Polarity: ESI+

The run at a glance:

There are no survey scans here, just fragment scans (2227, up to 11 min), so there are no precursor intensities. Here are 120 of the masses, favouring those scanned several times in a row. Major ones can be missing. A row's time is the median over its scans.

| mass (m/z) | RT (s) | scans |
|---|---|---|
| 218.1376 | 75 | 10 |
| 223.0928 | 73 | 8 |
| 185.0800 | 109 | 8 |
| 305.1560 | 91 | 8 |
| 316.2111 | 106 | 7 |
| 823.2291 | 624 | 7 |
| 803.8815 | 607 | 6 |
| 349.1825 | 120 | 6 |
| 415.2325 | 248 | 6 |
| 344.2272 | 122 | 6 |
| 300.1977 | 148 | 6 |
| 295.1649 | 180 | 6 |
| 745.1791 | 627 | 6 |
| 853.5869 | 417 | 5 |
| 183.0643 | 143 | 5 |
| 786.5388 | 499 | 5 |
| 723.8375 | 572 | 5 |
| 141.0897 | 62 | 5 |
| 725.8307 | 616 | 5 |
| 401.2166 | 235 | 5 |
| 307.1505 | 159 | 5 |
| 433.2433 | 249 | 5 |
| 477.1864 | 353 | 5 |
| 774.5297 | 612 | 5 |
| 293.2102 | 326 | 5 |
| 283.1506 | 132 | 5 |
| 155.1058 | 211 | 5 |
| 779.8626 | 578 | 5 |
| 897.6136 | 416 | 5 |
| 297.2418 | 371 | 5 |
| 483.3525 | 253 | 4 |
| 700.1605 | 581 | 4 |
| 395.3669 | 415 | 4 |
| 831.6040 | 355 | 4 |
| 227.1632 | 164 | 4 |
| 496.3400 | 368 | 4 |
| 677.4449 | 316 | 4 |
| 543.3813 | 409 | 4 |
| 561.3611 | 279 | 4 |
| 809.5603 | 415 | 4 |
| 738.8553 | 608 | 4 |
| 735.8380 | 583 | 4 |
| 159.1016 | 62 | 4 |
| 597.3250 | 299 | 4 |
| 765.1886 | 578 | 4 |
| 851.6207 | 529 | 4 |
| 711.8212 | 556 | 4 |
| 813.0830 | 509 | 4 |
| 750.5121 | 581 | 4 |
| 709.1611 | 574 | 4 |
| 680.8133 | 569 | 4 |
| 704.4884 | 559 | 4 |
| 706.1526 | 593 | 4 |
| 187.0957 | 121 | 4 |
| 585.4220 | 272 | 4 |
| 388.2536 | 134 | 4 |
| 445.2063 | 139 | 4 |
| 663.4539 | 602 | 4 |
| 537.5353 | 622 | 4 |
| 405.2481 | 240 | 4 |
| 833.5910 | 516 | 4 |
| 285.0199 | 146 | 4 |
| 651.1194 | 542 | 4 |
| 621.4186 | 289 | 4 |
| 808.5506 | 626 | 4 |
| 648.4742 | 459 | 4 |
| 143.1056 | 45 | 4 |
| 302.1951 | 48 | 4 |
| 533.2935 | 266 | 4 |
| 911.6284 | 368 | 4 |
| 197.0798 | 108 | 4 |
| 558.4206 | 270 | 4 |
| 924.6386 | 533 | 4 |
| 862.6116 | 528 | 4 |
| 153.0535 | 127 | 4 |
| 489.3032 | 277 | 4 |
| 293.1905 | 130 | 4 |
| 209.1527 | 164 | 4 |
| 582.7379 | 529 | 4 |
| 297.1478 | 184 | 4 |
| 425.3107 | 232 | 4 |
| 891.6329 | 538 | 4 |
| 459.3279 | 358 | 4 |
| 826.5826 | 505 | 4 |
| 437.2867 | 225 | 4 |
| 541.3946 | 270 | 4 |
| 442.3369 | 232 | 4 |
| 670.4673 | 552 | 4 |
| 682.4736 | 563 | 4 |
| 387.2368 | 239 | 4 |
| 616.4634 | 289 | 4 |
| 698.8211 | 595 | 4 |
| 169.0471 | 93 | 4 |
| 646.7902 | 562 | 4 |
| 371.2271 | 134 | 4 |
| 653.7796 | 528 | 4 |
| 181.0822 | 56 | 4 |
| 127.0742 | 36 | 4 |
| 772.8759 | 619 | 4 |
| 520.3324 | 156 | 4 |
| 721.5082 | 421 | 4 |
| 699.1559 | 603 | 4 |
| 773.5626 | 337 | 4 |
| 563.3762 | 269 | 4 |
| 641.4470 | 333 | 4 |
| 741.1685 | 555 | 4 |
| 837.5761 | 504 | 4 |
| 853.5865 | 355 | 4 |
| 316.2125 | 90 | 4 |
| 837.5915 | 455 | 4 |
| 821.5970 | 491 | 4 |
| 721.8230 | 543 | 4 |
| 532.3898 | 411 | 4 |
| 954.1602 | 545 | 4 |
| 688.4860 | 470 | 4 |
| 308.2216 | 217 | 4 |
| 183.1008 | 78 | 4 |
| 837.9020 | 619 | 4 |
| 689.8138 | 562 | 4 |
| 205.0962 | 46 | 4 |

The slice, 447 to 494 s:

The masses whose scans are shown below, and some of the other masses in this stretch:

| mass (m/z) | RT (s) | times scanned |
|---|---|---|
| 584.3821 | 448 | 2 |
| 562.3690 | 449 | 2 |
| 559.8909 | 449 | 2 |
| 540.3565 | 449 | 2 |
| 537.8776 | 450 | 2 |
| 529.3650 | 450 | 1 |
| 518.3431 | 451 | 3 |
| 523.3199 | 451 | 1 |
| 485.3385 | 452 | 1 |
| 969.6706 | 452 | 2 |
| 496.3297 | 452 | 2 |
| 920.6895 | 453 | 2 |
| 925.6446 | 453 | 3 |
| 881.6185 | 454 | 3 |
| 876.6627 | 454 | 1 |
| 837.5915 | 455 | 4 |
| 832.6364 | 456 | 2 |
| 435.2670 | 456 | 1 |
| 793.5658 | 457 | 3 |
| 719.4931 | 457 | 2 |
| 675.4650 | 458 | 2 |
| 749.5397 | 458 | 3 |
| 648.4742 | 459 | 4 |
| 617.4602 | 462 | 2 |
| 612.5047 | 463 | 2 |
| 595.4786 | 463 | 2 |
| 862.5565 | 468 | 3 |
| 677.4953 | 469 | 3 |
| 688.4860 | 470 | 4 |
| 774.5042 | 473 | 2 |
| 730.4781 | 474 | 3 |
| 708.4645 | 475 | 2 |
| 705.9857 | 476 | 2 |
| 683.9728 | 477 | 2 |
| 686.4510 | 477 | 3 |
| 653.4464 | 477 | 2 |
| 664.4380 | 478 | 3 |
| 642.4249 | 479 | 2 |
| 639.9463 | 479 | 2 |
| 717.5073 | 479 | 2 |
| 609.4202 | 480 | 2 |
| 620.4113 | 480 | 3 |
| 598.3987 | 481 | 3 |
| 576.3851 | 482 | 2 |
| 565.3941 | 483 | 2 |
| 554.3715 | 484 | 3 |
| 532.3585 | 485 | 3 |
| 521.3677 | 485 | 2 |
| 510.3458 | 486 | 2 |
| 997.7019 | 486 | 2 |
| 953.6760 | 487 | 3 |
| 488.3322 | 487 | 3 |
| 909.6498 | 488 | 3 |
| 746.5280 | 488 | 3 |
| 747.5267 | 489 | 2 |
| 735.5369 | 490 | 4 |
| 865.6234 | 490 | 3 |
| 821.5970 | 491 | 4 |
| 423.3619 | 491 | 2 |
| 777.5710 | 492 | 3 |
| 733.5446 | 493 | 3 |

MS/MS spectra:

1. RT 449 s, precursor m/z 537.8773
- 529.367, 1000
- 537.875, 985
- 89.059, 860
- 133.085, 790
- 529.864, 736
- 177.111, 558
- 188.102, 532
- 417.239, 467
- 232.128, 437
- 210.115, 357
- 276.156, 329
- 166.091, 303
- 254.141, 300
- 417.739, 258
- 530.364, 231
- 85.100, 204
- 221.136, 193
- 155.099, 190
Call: Fragments with one fitting formula: 89.059 C4H9O2+. Commonly read as 89.059 (polyethylene glycol unit), though other structures fit.

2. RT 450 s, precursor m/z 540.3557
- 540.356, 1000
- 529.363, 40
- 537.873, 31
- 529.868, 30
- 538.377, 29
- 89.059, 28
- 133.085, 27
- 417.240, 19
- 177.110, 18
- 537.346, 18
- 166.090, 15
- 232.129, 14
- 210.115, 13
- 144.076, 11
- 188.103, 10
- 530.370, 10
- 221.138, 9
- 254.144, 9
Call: Fragments with one fitting formula: 144.076 C5H10N3O2+, 89.059 C4H9O2+. Commonly read as 89.059 (polyethylene glycol unit), though other structures fit.

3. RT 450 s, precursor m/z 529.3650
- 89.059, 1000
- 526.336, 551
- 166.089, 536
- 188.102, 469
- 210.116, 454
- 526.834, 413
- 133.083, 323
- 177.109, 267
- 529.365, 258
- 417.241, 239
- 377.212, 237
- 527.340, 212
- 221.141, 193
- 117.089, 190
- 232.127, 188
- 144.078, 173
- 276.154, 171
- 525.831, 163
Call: Fragments with one fitting formula: 89.059 C4H9O2+. Commonly read as 89.059 (polyethylene glycol unit), though other structures fit.

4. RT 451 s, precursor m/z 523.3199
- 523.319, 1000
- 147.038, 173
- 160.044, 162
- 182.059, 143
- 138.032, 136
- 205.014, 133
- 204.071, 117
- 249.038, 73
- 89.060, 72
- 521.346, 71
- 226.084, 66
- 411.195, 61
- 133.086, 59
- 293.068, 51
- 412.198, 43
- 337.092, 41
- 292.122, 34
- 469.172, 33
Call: Fragments with one fitting formula: 133.086 C6H13O3+, 89.060 C4H9O2+. Commonly read as 133.086 (polyethylene glycol unit), 89.060 (polyethylene glycol unit), though other structures fit.

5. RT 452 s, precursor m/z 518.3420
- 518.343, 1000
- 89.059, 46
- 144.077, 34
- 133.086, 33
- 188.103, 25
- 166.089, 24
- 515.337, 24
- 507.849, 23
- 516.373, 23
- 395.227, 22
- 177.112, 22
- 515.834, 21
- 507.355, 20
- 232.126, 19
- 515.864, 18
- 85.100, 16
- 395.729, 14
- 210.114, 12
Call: Fragments with one fitting formula: 133.086 C6H13O3+, 89.059 C4H9O2+. Commonly read as 133.086 (polyethylene glycol unit), 89.059 (polyethylene glycol unit), though other structures fit.

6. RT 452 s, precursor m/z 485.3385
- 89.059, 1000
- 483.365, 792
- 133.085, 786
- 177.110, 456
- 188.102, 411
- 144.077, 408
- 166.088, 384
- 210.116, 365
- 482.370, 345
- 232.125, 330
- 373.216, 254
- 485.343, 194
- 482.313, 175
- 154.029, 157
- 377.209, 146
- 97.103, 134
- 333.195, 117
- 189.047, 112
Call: Fragments with one fitting formula: 89.059 C4H9O2+. Commonly read as 89.059 (polyethylene glycol unit), though other structures fit.

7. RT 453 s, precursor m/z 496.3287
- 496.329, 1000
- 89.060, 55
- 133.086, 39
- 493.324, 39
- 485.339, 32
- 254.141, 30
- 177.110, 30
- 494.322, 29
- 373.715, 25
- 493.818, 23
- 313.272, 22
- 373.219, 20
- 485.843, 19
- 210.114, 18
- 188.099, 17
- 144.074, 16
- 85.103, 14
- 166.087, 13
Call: Fragments with one fitting formula: 133.086 C6H13O3+, 89.060 C4H9O2+. Commonly read as 133.086 (polyethylene glycol unit), 89.060 (polyethylene glycol unit), though other structures fit.

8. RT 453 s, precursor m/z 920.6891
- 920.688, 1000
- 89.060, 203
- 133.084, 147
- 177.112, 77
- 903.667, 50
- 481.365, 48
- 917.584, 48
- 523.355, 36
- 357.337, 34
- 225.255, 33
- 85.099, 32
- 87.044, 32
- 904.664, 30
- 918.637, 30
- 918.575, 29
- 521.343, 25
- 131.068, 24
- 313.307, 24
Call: Ion formula probably C46H98NO16+.

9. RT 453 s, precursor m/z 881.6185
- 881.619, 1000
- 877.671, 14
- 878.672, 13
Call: The ion is C44H90NaO15+. This ion alone may not settle the call.

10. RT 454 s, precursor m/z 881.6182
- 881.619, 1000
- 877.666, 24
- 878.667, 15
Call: The ion is C44H90NaO15+. This ion alone may not settle the call.

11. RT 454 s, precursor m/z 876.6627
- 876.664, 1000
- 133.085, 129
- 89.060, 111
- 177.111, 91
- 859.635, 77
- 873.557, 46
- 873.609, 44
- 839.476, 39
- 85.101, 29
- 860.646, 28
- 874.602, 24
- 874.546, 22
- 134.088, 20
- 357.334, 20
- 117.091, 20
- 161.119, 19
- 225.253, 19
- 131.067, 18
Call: Tentatively CCCCCCCCCCCCCCCCOCCOCCOCCOCCOCCOCCOCCOCCOCCOCCOCCOCCOCCOCCO or a related isomer (C44H90O15, [M+NH4]+).
Structure candidates for C44H90O15 [M+NH4]+, most likely first: 0.33 CCCCCCCCCCCCCCCCOCCOCCOCCOCCOCCOCCOCCOCCOCCOCCOCCOCCOCCOCCO; 0.67 something else
Peak assignments: 85.101 = C6H13+; 89.060 = C4H9O2+; 117.091 = C6H13O2+; 133.085 = C6H13O3+; 177.111 = C8H17O4+; 357.334 = C22H45O3+; 859.635 = C44H91O15+; 876.664 = C44H94NO15+ (precursor)

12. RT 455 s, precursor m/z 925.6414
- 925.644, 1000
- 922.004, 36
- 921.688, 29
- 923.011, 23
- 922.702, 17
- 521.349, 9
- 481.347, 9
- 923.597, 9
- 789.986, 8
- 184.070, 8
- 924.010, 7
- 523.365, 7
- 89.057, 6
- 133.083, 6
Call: Ion formula probably C46H94NaO16+. This ion alone may not settle the call.

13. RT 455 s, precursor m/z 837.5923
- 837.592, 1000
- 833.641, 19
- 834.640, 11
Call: Ion formula probably C42H86NaO14+. This ion alone may not settle the call.

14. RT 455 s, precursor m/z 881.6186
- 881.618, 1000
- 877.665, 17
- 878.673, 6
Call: Appears at about the same time as scan 11, and the two masses fit one molecule, C44H90O15, as [M+NH4]+ there and [M+Na]+ here. So this ion is probably C44H90NaO15+.

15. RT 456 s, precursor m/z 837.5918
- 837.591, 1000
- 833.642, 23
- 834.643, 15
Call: The ion is C42H86NaO14+. This ion alone may not settle the call.

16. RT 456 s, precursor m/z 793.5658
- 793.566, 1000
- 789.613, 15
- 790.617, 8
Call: Ion formula probably C40H82NaO13+. This ion alone may not settle the call.

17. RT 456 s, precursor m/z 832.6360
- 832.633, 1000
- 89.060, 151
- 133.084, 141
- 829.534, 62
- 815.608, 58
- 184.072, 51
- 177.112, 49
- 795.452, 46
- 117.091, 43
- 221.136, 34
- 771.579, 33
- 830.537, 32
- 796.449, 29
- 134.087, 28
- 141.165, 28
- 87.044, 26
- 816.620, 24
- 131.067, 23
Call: Neutral losses: NH3 to 815.608. Fragments with one fitting formula: 117.091 C6H13O2+, 89.060 C4H9O2+, 87.044 C4H7O2+. Commonly read as 89.060 (polyethylene glycol unit), though other structures fit.

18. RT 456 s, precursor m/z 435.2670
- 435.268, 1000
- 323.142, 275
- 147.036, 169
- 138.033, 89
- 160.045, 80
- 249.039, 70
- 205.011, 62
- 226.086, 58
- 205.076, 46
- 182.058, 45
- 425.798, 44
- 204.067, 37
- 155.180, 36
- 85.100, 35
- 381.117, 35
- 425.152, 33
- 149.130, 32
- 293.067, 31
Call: Fragments with one fitting formula: 85.100 C6H13+.

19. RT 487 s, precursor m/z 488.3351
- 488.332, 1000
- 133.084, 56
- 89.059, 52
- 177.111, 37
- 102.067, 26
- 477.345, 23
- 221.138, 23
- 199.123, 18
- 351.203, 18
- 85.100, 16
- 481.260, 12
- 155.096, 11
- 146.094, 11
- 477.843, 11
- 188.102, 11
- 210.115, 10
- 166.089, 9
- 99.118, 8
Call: Fragments with one fitting formula: 89.059 C4H9O2+. Commonly read as 89.059 (polyethylene glycol unit), though other structures fit.

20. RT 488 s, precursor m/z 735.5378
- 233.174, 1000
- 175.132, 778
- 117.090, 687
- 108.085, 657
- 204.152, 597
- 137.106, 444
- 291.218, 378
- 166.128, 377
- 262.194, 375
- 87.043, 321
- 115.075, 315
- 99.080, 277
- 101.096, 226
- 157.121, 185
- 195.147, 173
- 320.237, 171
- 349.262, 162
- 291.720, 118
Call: Fragments with one fitting formula: 137.106 C8H13N2+, 115.075 C6H11O2+, 101.096 C6H13O+.

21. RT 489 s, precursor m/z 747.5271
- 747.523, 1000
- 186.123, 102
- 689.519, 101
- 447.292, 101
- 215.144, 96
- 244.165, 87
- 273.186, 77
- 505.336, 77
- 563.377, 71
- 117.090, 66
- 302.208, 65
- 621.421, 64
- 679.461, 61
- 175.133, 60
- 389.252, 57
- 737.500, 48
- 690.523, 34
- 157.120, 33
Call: Neutral losses: C5H8 to 679.461.

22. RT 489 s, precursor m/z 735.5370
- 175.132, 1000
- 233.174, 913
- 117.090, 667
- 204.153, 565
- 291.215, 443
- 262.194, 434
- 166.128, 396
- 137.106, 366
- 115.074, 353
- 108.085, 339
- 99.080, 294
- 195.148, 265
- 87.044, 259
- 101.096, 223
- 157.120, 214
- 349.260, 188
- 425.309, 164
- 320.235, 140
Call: Fragments with one fitting formula: 101.096 C6H13O+, 87.044 C4H7O2+.

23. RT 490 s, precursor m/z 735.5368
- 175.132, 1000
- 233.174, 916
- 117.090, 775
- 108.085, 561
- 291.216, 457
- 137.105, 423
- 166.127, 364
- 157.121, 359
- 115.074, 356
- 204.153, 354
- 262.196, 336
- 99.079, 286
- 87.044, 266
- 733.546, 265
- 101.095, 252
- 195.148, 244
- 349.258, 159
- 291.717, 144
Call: Fragments with one fitting formula: 87.044 C4H7O2+.

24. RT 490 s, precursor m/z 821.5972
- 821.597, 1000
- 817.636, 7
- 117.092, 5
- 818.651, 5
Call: Ion formula probably C42H86NaO13+. This ion alone may not settle the call.

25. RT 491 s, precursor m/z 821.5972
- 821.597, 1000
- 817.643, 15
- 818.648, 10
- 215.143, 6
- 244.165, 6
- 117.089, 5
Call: Ion formula probably C42H86NaO13+. This ion alone may not settle the call.

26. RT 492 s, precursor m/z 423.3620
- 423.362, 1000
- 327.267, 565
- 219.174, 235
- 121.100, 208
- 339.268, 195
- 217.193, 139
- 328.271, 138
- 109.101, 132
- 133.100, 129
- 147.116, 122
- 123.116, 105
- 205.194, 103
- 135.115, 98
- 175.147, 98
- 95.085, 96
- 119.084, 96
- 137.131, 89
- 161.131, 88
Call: Ion C30H47O+, likely [M+H]+ of C30H46O; structure open.
Peak assignments: 95.085 = C7H11+; 109.101 = C8H13+; 119.084 = C9H11+; 121.100 = C9H13+; 133.100 = C10H13+; 137.131 = C10H17+; 147.116 = C11H15+; 175.147 = C13H19+; 205.194 = C15H25+; 219.174 = C15H23O+; 327.267 = C23H35O+; 339.268 = C24H35O+; 423.362 = C30H47O+ (precursor)

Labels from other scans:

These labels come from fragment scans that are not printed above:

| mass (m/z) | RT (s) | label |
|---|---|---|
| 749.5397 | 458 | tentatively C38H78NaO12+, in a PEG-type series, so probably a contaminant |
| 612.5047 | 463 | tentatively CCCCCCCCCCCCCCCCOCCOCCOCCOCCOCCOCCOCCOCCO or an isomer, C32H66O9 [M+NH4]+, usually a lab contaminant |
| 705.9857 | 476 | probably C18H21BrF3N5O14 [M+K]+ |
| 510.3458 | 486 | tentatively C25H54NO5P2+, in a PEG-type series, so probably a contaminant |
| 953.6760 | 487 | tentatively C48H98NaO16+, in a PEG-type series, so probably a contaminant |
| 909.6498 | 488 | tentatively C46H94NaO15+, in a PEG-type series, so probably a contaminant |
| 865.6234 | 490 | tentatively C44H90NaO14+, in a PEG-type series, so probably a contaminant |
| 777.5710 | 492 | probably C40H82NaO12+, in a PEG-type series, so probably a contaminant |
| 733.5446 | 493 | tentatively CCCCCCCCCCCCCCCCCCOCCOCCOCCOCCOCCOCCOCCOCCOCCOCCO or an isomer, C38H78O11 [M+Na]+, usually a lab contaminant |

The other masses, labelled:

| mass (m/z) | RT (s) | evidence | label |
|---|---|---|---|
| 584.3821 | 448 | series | probably a PEG-type polymer or detergent, in a series 44.026 Da apart in neutral mass |
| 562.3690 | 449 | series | probably a PEG-type polymer or detergent, in a series 44.026 Da apart in neutral mass |
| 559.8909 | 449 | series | probably a PEG-type polymer or detergent, in a series 44.026 Da apart in neutral mass |
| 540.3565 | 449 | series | probably a PEG-type polymer or detergent, in a series 44.026 Da apart in neutral mass |
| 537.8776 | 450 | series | probably a PEG-type polymer or detergent, in a series 44.026 Da apart in neutral mass |
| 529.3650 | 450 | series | probably a PEG-type polymer or detergent, in a series 44.026 Da apart in neutral mass |
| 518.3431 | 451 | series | probably a PEG-type polymer or detergent, in a series 44.026 Da apart in neutral mass |
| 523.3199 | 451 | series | probably a PEG-type polymer or detergent, in a series 44.026 Da apart in neutral mass |
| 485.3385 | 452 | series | probably a PEG-type polymer or detergent, in a series 44.026 Da apart in neutral mass |
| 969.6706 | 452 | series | probably a PEG-type polymer or detergent, in a series 44.026 Da apart in neutral mass |
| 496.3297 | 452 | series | probably a PEG-type polymer or detergent, in a series 44.026 Da apart in neutral mass |
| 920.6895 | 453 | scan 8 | tentatively C46H98NO16+ |
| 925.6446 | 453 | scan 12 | tentatively C46H94NaO16+, in a PEG-type series, so probably a contaminant |
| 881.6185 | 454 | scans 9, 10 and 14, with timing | probably [M+Na]+ of the molecule that gives 876.6627 (C44H90O15), usually a lab contaminant |
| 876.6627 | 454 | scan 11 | tentatively CCCCCCCCCCCCCCCCOCCOCCOCCOCCOCCOCCOCCOCCOCCOCCOCCOCCOCCOCCO or an isomer, C44H90O15 [M+NH4]+, usually a lab contaminant |
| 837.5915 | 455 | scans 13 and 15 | tentatively C42H86NaO14+, in a PEG-type series, so probably a contaminant |
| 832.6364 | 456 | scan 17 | unknown |
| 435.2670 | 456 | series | probably a PEG-type polymer or detergent, in a series 44.026 Da apart in neutral mass |
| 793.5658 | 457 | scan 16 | tentatively C40H82NaO13+, in a PEG-type series, so probably a contaminant |
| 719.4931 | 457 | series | probably a PEG-type polymer or detergent, in a series 44.026 Da apart in neutral mass |
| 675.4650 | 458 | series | probably a PEG-type polymer or detergent, in a series 44.026 Da apart in neutral mass |
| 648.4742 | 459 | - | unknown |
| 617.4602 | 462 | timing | probably [M+Na]+ of the molecule that gives 612.5047 (tentatively CCCCCCCCCCCCCCCCOCCOCCOCCOCCOCCOCCOCCOCCO or an isomer), usually a lab contaminant |
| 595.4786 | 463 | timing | probably [M+H]+ of the molecule that gives 612.5047 (tentatively CCCCCCCCCCCCCCCCOCCOCCOCCOCCOCCOCCOCCOCCO or an isomer), usually a lab contaminant |
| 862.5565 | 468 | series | probably a PEG-type polymer or detergent, in a series 44.026 Da apart in neutral mass |
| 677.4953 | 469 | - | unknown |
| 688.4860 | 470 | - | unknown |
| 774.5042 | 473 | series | probably a PEG-type polymer or detergent, in a series 44.026 Da apart in neutral mass |
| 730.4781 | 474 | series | probably a PEG-type polymer or detergent, in a series 44.026 Da apart in neutral mass |
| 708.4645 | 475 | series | probably a PEG-type polymer or detergent, in a series 44.026 Da apart in neutral mass |
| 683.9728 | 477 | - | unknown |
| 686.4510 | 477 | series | probably a PEG-type polymer or detergent, in a series 44.026 Da apart in neutral mass |
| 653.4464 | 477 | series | probably a PEG-type polymer or detergent, in a series 44.026 Da apart in neutral mass |
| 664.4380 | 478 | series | probably a PEG-type polymer or detergent, in a series 44.026 Da apart in neutral mass |
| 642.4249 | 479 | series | probably a PEG-type polymer or detergent, in a series 44.026 Da apart in neutral mass |
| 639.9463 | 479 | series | probably a PEG-type polymer or detergent, in a series 44.026 Da apart in neutral mass |
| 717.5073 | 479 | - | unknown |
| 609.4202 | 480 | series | probably a PEG-type polymer or detergent, in a series 44.026 Da apart in neutral mass |
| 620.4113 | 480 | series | probably a PEG-type polymer or detergent, in a series 44.026 Da apart in neutral mass |
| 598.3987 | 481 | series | probably a PEG-type polymer or detergent, in a series 44.026 Da apart in neutral mass |
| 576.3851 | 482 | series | probably a PEG-type polymer or detergent, in a series 44.026 Da apart in neutral mass |
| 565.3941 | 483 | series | probably a PEG-type polymer or detergent, in a series 44.026 Da apart in neutral mass |
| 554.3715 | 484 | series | probably a PEG-type polymer or detergent, in a series 44.026 Da apart in neutral mass |
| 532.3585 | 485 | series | probably a PEG-type polymer or detergent, in a series 44.026 Da apart in neutral mass |
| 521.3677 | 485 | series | probably a PEG-type polymer or detergent, in a series 44.026 Da apart in neutral mass |
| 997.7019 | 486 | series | probably a PEG-type polymer or detergent, in a series 44.026 Da apart in neutral mass |
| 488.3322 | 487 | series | probably a PEG-type polymer or detergent, in a series 44.026 Da apart in neutral mass |
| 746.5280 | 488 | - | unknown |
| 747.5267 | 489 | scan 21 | unknown |
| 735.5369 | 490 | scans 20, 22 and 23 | unknown |
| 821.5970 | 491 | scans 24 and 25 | tentatively C42H86NaO13+, in a PEG-type series, so probably a contaminant |
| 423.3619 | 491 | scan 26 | probably C30H46O [M+H]+ |

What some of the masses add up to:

- At 454 s, 2 masses probably come from one molecule, tentatively CCCCCCCCCCCCCCCCOCCOCCOCCOCCOCCOCCOCCOCCOCCOCCOCCOCCOCCOCCO or an isomer (C44H90O15), usually a lab contaminant: 876.6627 [M+NH4]+ and 881.6185 [M+Na]+.
- At 463 s, 3 masses probably come from one molecule, tentatively CCCCCCCCCCCCCCCCOCCOCCOCCOCCOCCOCCOCCOCCO or an isomer (C32H66O9), usually a lab contaminant: 612.5047 [M+NH4]+, 595.4786 [M+H]+ and 617.4602 [M+Na]+.